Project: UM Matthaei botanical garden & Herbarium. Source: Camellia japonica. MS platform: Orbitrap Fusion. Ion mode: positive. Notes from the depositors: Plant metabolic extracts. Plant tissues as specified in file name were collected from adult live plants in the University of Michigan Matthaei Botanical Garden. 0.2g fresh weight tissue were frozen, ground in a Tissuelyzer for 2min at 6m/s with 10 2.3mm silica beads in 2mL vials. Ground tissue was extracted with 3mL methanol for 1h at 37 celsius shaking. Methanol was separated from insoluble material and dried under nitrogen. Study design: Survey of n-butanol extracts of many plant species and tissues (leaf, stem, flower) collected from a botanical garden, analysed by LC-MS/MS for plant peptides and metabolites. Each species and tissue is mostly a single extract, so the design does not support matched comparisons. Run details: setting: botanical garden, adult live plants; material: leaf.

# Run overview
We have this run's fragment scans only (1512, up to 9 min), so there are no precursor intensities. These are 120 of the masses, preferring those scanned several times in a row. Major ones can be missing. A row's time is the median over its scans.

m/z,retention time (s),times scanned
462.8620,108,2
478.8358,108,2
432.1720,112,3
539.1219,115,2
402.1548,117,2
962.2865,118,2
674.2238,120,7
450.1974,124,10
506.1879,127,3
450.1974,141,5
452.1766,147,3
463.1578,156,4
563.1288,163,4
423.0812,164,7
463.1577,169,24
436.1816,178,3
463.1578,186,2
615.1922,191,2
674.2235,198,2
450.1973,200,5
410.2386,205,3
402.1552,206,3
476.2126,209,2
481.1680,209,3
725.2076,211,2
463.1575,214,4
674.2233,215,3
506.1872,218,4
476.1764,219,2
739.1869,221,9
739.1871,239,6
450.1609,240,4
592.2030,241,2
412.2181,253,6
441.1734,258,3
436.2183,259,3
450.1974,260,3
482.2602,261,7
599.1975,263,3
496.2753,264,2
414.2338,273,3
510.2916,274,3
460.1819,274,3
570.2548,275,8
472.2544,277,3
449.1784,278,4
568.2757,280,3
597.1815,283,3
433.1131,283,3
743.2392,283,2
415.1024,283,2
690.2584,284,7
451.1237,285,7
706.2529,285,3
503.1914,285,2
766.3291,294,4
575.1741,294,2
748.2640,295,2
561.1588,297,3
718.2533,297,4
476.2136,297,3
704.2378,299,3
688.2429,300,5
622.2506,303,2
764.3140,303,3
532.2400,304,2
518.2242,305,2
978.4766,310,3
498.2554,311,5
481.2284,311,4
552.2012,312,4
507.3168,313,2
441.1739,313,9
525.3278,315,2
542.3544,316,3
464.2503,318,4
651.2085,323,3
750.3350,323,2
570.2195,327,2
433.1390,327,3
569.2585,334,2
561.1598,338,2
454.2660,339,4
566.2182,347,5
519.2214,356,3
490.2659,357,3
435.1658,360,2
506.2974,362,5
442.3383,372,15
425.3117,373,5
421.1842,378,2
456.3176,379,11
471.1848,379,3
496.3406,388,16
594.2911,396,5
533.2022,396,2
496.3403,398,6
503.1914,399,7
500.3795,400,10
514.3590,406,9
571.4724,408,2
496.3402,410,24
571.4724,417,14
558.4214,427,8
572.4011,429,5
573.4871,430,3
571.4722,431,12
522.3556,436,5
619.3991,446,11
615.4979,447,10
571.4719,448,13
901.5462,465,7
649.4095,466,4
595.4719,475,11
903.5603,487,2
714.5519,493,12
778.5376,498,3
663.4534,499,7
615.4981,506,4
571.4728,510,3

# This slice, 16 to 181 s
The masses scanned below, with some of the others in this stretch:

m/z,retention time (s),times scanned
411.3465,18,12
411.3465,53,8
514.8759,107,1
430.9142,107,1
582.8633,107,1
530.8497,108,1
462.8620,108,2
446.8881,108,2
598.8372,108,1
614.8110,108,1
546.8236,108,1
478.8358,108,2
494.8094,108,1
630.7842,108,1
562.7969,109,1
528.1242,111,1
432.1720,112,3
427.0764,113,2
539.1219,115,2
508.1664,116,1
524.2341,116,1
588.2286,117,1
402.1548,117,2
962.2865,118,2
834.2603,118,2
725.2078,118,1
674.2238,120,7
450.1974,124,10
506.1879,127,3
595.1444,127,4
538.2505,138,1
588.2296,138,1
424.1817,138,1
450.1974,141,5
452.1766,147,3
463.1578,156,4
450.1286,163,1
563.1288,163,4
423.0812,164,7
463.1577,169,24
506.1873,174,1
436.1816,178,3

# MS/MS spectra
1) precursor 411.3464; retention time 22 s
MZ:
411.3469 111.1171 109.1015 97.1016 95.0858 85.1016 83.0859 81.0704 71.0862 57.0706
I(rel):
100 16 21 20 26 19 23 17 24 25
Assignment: Tentative composition C25H47O4+.
Fragment ions: m/z 411.3469 C25H47O4+ precursor; m/z 111.1171 C8H15+; m/z 109.1015 C8H13+; m/z 97.1016 C7H13+; m/z 95.0858 C7H11+; m/z 85.1016 C6H13+; m/z 83.0859 C6H11+; m/z 81.0704 C6H9+; m/z 71.0862 C5H11+; m/z 57.0706 C4H9+

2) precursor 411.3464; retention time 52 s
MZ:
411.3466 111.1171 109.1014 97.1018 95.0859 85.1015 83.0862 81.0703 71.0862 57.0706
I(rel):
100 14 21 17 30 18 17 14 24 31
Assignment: Tentative composition C25H47O4+.
Fragment ions: m/z 411.3466 C25H47O4+ precursor; m/z 111.1171 C8H15+; m/z 109.1014 C8H13+; m/z 97.1018 C7H13+; m/z 95.0859 C7H11+; m/z 85.1015 C6H13+; m/z 83.0862 C6H11+; m/z 81.0703 C6H9+; m/z 71.0862 C5H11+; m/z 57.0706 C4H9+

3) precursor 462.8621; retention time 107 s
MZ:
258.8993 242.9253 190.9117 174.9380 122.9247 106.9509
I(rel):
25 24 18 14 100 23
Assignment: Likely inorganic or metal-containing ion. Estimated probability 0.80.

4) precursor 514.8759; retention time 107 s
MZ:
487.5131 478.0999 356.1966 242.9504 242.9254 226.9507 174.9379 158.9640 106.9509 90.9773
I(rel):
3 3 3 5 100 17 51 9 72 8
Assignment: Likely inorganic or metal-containing ion. Estimated probability 0.80.

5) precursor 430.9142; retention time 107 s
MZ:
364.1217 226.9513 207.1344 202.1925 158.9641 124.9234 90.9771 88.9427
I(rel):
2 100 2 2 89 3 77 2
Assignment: Likely salt cluster ion. Estimated probability 0.80.

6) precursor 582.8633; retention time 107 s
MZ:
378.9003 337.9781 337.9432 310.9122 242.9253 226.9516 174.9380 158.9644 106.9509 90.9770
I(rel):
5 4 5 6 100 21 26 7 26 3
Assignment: Likely inorganic or metal-containing ion. Estimated probability 0.80.

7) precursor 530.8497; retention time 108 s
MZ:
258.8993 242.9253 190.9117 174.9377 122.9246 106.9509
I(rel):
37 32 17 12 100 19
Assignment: Likely inorganic or metal-containing ion. Estimated probability 0.80.

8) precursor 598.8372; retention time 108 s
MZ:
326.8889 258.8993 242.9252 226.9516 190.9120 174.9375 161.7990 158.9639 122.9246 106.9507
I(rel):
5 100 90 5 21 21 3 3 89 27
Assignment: Likely inorganic or metal-containing ion. Estimated probability 0.80.

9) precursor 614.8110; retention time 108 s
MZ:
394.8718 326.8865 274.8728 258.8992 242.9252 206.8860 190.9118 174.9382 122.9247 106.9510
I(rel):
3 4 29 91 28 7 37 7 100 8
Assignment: Likely inorganic or metal-containing ion. Estimated probability 0.80.

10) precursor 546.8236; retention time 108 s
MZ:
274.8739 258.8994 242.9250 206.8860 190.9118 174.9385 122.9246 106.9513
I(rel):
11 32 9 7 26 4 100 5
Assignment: Likely inorganic or metal-containing ion. Estimated probability 0.80.

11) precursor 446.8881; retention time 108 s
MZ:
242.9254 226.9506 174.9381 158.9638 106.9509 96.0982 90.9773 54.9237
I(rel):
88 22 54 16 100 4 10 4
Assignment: Likely inorganic or metal-containing ion. Estimated probability 0.80.

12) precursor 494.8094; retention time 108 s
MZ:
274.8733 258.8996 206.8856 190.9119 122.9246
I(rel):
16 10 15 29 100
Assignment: Likely inorganic or metal-containing ion. Estimated probability 0.80.

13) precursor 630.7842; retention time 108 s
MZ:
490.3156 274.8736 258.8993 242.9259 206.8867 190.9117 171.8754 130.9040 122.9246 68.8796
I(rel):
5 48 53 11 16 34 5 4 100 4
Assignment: Likely inorganic or metal-containing ion. Estimated probability 0.80.

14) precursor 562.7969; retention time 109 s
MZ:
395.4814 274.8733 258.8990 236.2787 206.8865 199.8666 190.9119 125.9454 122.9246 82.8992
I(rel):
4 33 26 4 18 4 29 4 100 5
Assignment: Likely inorganic or metal-containing ion. Estimated probability 0.80.

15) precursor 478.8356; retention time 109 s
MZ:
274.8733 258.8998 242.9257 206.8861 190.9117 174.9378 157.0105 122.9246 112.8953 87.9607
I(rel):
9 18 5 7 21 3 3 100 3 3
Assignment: Likely inorganic or metal-containing ion. Estimated probability 0.80.

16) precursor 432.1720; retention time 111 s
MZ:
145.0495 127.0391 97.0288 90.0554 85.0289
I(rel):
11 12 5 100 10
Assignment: Candidate ion formulas, none certain: C15H30NO13+ 0.82. If C15H30NO13+: peaks explained: 145.0495 C6H9O4+, 127.0391 C6H7O3+, 97.0288 C5H5O2+, 85.0289 C4H5O2+.

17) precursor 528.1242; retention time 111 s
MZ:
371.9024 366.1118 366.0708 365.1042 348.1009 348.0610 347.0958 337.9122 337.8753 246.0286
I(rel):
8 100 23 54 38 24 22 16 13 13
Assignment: Mass differences fit C6H10O5 to 366.0708, C6H12O6 to 348.0610.

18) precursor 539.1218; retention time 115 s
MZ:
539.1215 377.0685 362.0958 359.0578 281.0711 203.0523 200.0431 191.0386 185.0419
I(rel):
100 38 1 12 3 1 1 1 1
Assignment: Ion C18H28NaO17+, likely [M+Na]+ of C18H28O17; structure open. Estimated probability 0.96.
Structure candidates for C18H28O17 [M+Na]+, most likely first: O=C(O)CC(O)(CC(=O)OCC1(OC2OC(CO)C(O)C(O)C2O)OC(CO)C(O)C1O)C(=O)O: 0.16; O=C(O)CC(O)(CC(=O)OCC1OC(OC2(CO)OC(CO)C(O)C2O)C(O)C(O)C1O)C(=O)O: 0.14; O=C(O)CC(O)(CC(=O)OC1C(O)C(CO)OC1(CO)OC1OC(CO)C(O)C(O)C1O)C(=O)O: 0.04; O=C(O)CC(O)(CC(=O)OC1C(OC2C(CO)OC(O)C(O)C2O)OC(CO)C(O)C1O)C(=O)O: 0.04; not listed: 0.62
Fragment ions: m/z 539.1215 C18H28NaO17+ precursor; m/z 377.0685 C12H18NaO12+; m/z 359.0578 C12H16NaO11+

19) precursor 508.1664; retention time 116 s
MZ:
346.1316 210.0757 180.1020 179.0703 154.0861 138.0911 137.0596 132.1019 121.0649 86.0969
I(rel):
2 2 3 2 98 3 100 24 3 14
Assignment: Formula only (level 4): ion C20H30NO14+; adduct uncertain.
Fragment ions: m/z 154.0861 C8H12NO2+; m/z 137.0596 C8H9O2+

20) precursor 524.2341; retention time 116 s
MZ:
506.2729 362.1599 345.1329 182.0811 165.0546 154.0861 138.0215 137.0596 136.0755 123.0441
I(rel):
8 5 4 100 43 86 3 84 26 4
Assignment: Tentative composition C22H38NO13+. Estimated probability 0.59.
Fragment ions: m/z 362.1599 C19H24NO6+; m/z 345.1329 C19H21O6+; m/z 182.0811 C9H12NO3+; m/z 165.0546 C9H9O3+; m/z 154.0861 C8H12NO2+; m/z 137.0596 C8H9O2+

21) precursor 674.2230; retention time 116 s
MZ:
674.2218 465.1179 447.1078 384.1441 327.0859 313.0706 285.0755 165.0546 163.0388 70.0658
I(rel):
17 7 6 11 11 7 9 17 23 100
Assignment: By mass alone: 70.0658 C4H8N+. Often a marker: 70.0658 (proline immonium); isomers are possible. Candidate ion formulas, none certain: C36H36NO12+ 0.44.

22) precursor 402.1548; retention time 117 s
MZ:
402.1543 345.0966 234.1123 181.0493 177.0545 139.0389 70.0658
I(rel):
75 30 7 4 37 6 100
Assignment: Tentative composition C21H24NO7+. Estimated probability 0.65.
Fragment ions: m/z 402.1543 C21H24NO7+ precursor; m/z 345.0966 C18H17O7+; m/z 234.1123 C13H16NO3+; m/z 181.0493 C9H9O4+; m/z 177.0545 C10H9O3+; m/z 139.0389 C7H7O3+; m/z 70.0658 C4H8N+

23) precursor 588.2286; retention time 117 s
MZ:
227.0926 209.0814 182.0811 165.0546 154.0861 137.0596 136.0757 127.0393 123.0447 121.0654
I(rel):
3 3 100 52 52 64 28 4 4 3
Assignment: Tentative composition C26H38NO14+. Another ion of the same compound would help confirm this. Estimated probability 0.50.
Fragment ions: m/z 182.0811 C9H12NO3+; m/z 165.0546 C9H9O3+; m/z 154.0861 C8H12NO2+; m/z 137.0596 C8H9O2+; m/z 136.0757 C8H10NO+

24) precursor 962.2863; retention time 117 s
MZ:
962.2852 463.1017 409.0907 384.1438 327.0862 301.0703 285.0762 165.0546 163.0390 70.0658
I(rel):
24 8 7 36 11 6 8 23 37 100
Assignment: By mass alone: 70.0658 C4H8N+. Often a marker: 70.0658 (proline immonium); isomers are possible.

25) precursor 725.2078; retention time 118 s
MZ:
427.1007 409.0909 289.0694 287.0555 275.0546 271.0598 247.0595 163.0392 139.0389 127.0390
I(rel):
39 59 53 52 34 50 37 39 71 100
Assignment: [M+H]+ of C36H36O16; a weak lead is CC1OC(OC2Cc3c(O)cc(O)c(C4c5c(O)cc(O)cc5OC(c5ccc(O)c(O)c5)C4O)c3OC2c2ccc(O)c(O)c2)C(O)C(O)C1O or something close to it. Estimated probability 0.50. Class: Flavonoids.
Fragment ions: m/z 409.0909 C22H17O8+; m/z 287.0555 C15H11O6+; m/z 275.0546 C14H11O6+; m/z 271.0598 C15H11O5+; m/z 247.0595 C13H11O5+; m/z 163.0392 C9H7O3+; m/z 139.0389 C7H7O3+; m/z 127.0390 C6H7O3+

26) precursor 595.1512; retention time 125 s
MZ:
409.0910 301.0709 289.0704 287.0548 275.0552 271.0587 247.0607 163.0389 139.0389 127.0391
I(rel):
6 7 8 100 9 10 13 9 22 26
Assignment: By mass alone: 139.0389 C7H7O3+, 127.0391 C6H7O3+.

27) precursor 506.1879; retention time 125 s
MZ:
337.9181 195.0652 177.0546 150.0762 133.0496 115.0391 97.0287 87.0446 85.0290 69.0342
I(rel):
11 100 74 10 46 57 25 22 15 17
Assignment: Likely COc1cc(C=CC(=O)O)ccc1OC1OC(CO)C(O)C(O)C1OC1OCC(O)(CO)C1O or a close isomer (C21H28O13, [M+NH4]+). Estimated probability 0.88.
Structure candidates for C21H28O13 [M+NH4]+, most likely first: COc1cc(C=CC(=O)O)ccc1OC1OC(CO)C(O)C(O)C1OC1OCC(O)(CO)C1O: 0.12; not listed: 0.88
Fragment ions: m/z 195.0652 C10H11O4+; m/z 177.0546 C10H9O3+; m/z 150.0762 C5H12NO4+; m/z 133.0496 C5H9O4+; m/z 115.0391 C5H7O3+; m/z 97.0287 C5H5O2+; m/z 87.0446 C4H7O2+; m/z 85.0290 C4H5O2+; m/z 69.0342 C4H5O+

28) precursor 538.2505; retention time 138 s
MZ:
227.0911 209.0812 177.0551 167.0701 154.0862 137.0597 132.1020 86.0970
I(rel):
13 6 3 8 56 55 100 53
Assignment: Tentative composition C23H40NO13+. Estimated probability 0.77.
Fragment ions: m/z 227.0911 C11H15O5+; m/z 209.0812 C11H13O4+; m/z 167.0701 C9H11O3+; m/z 154.0862 C8H12NO2+; m/z 137.0597 C8H9O2+; m/z 132.1020 C6H14NO2+; m/z 86.0970 C5H12N+

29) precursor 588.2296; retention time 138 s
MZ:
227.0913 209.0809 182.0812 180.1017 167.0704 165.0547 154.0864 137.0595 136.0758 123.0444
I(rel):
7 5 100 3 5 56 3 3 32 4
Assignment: Level 4: C26H38NO14+.
Fragment ions: m/z 227.0913 C11H15O5+; m/z 209.0809 C11H13O4+; m/z 182.0812 C9H12NO3+; m/z 167.0704 C9H11O3+; m/z 165.0547 C9H9O3+

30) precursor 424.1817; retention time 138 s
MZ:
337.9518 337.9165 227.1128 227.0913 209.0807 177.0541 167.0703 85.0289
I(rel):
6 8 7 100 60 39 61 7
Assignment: Ion C17H30NO11+, likely [M+NH4]+ of C17H26O11; structure open. Estimated probability 0.98.
Structure candidates for C17H26O11 [M+NH4]+, most likely first: COc1cc(C(O)C(O)CO)cc(OC)c1OC1OC(CO)C(O)C(O)C1O: 0.15; COc1cc(C(O)C(CO)OC2OC(CO)C(O)C(O)C2O)cc(OC)c1O: 0.13; COc1cc(C(OC2OC(CO)C(O)C(O)C2O)C(O)CO)cc(OC)c1O: 0.12; COc1cc(C(O)C(O)COC2OC(CO)C(O)C(O)C2O)cc(OC)c1O: 0.03; not listed: 0.57
Fragment ions: m/z 227.1128 C8H19O7+; m/z 227.0913 C11H15O5+; m/z 209.0807 C11H13O4+; m/z 177.0541 C10H9O3+; m/z 167.0703 C9H11O3+; m/z 85.0289 C4H5O2+

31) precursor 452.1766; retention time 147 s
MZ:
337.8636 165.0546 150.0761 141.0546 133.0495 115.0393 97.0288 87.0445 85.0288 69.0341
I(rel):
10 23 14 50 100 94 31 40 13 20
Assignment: [M+NH4]+ of C18H26O12; a weak lead is COc1cc(OC2OC(COC3OCC(O)(CO)C3O)C(O)C(O)C2O)ccc1O or something close to it. Estimated probability 0.52.
Structure candidates for C18H26O12 [M+NH4]+, most likely first: COc1cc(OC2OC(COC3OCC(O)(CO)C3O)C(O)C(O)C2O)ccc1O: 0.32; COc1cc(OC2OC(CO)C(O)C(O)C2OC2OCC(O)(CO)C2O)ccc1O: 0.05; not listed: 0.63
Fragment ions: m/z 165.0546 C9H9O3+; m/z 150.0761 C5H12NO4+; m/z 141.0546 C7H9O3+; m/z 133.0495 C5H9O4+; m/z 115.0393 C5H7O3+; m/z 97.0288 C5H5O2+; m/z 87.0445 C4H7O2+; m/z 85.0288 C4H5O2+; m/z 69.0341 C4H5O+

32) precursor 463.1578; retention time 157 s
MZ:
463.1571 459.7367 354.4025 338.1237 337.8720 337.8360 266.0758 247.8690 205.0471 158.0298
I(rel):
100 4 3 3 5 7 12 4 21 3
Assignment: [M+Na]+ of C21H28O10; best candidate, uncertain: COc1cc(C(O)C(CO)Oc2c(OC)cc(C(O)C(O)CO)cc2OC)ccc1O. This scan alone may not settle the call. Estimated probability 0.55.
Structure candidates for C21H28O10 [M+Na]+, most likely first: COc1cc(C(O)C(CO)Oc2c(OC)cc(C(O)C(O)CO)cc2OC)ccc1O: 0.55; not listed: 0.45
Fragment ions: m/z 463.1571 C21H28NaO10+ precursor; m/z 266.0758 C11H15NaO6+•; m/z 205.0471 C9H10NaO4+

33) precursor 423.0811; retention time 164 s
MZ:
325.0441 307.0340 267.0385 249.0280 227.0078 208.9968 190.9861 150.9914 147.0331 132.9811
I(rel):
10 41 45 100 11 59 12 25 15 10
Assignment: Likely calcium adduct ion: CaC14H23O12+. Estimated probability 0.91.

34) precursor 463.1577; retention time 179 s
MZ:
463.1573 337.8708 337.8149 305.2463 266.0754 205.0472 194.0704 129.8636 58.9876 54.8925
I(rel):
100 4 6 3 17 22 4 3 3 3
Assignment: Tentative composition C21H28NaO10+. Estimated probability 0.68.
Fragment ions: m/z 463.1573 C21H28NaO10+ precursor; m/z 266.0754 C11H15NaO6+•; m/z 205.0472 C9H10NaO4+; m/z 194.0704 C12H11NaO+•

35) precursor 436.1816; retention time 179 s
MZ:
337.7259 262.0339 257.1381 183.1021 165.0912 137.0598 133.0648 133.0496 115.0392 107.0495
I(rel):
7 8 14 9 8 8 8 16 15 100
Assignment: Ion C18H30NO11+, likely [M+NH4]+ of C18H26O11; structure open. Estimated probability 0.95.
Structure candidates for C18H26O11 [M+NH4]+, most likely first: OCc1ccccc1OC1OC(COC2OCC(O)(CO)C2O)C(O)C(O)C1O: 0.03; OCc1ccc(OC2OC(COC3OCC(O)(CO)C3O)C(O)C(O)C2O)cc1: 0.03; OCC1(O)COC(OCC2OC(OCc3ccc(O)cc3)C(O)C(O)C2O)C1O: 0.03; OCC1OC(OCc2ccc(O)cc2)C(O)C(O)C1(O)C1OCC(O)(CO)C1O: 0.03; not listed: 0.88
Fragment ions: m/z 257.1381 C13H21O5+; m/z 183.1021 C10H15O3+; m/z 165.0912 C10H13O2+; m/z 137.0598 C8H9O2+; m/z 133.0648 C9H9O+; m/z 133.0496 C5H9O4+; m/z 115.0392 C5H7O3+; m/z 107.0495 C7H7O+

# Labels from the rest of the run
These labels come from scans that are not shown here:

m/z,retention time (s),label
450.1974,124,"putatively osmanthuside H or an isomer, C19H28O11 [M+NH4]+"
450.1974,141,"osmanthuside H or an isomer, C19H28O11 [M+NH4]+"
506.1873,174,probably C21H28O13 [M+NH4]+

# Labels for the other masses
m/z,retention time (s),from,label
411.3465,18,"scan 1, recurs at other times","tentatively C25H47O4+ (perhaps background, or a peak's tail)"
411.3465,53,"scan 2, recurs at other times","tentatively C25H47O4+ (perhaps background, or a peak's tail)"
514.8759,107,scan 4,probably an inorganic or metal-containing ion
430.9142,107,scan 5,probably a salt cluster ion
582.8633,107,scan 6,probably an inorganic or metal-containing ion
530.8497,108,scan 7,probably an inorganic or metal-containing ion
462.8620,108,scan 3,probably an inorganic or metal-containing ion
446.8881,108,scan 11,probably an inorganic or metal-containing ion
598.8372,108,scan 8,probably an inorganic or metal-containing ion
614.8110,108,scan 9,probably an inorganic or metal-containing ion
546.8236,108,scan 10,probably an inorganic or metal-containing ion
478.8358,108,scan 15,probably an inorganic or metal-containing ion
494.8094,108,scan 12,probably an inorganic or metal-containing ion
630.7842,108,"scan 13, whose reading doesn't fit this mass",no label
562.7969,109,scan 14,probably an inorganic or metal-containing ion
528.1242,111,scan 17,no label
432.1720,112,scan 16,no label
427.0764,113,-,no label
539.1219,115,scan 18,probably C18H28O17 [M+Na]+
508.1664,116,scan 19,C20H30NO14+
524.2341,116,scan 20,tentatively C22H38NO13+
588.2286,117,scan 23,tentatively C26H38NO14+
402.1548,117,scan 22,tentatively C21H24NO7+
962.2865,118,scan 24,no label
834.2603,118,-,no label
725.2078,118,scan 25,"tentatively CC1OC(OC2Cc3c(O)cc(O)c(C4c5c(O)cc(O)cc5OC(c5ccc(O)c(O)c5)C4O)c3OC2c2ccc(O)c(O)c2)C(O)C(O)C1O or an isomer, C36H36O16 [M+H]+"
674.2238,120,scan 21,no label
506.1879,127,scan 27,"likely COc1cc(C=CC(=O)O)ccc1OC1OC(CO)C(O)C(O)C1OC1OCC(O)(CO)C1O or an isomer, C21H28O13 [M+NH4]+"
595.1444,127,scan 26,no label
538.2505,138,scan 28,tentatively C23H40NO13+
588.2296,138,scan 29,C26H38NO14+
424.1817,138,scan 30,probably C17H26O11 [M+NH4]+
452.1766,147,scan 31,"tentatively COc1cc(OC2OC(COC3OCC(O)(CO)C3O)C(O)C(O)C2O)ccc1O or an isomer, C18H26O12 [M+NH4]+"
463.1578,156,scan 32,"tentatively COc1cc(C(O)C(CO)Oc2c(OC)cc(C(O)C(O)CO)cc2OC)ccc1O, C21H28O10 [M+Na]+"
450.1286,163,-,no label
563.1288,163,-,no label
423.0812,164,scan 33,probably a calcium adduct ion
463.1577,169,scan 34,tentatively C21H28NaO10+
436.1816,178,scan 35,probably C18H26O11 [M+NH4]+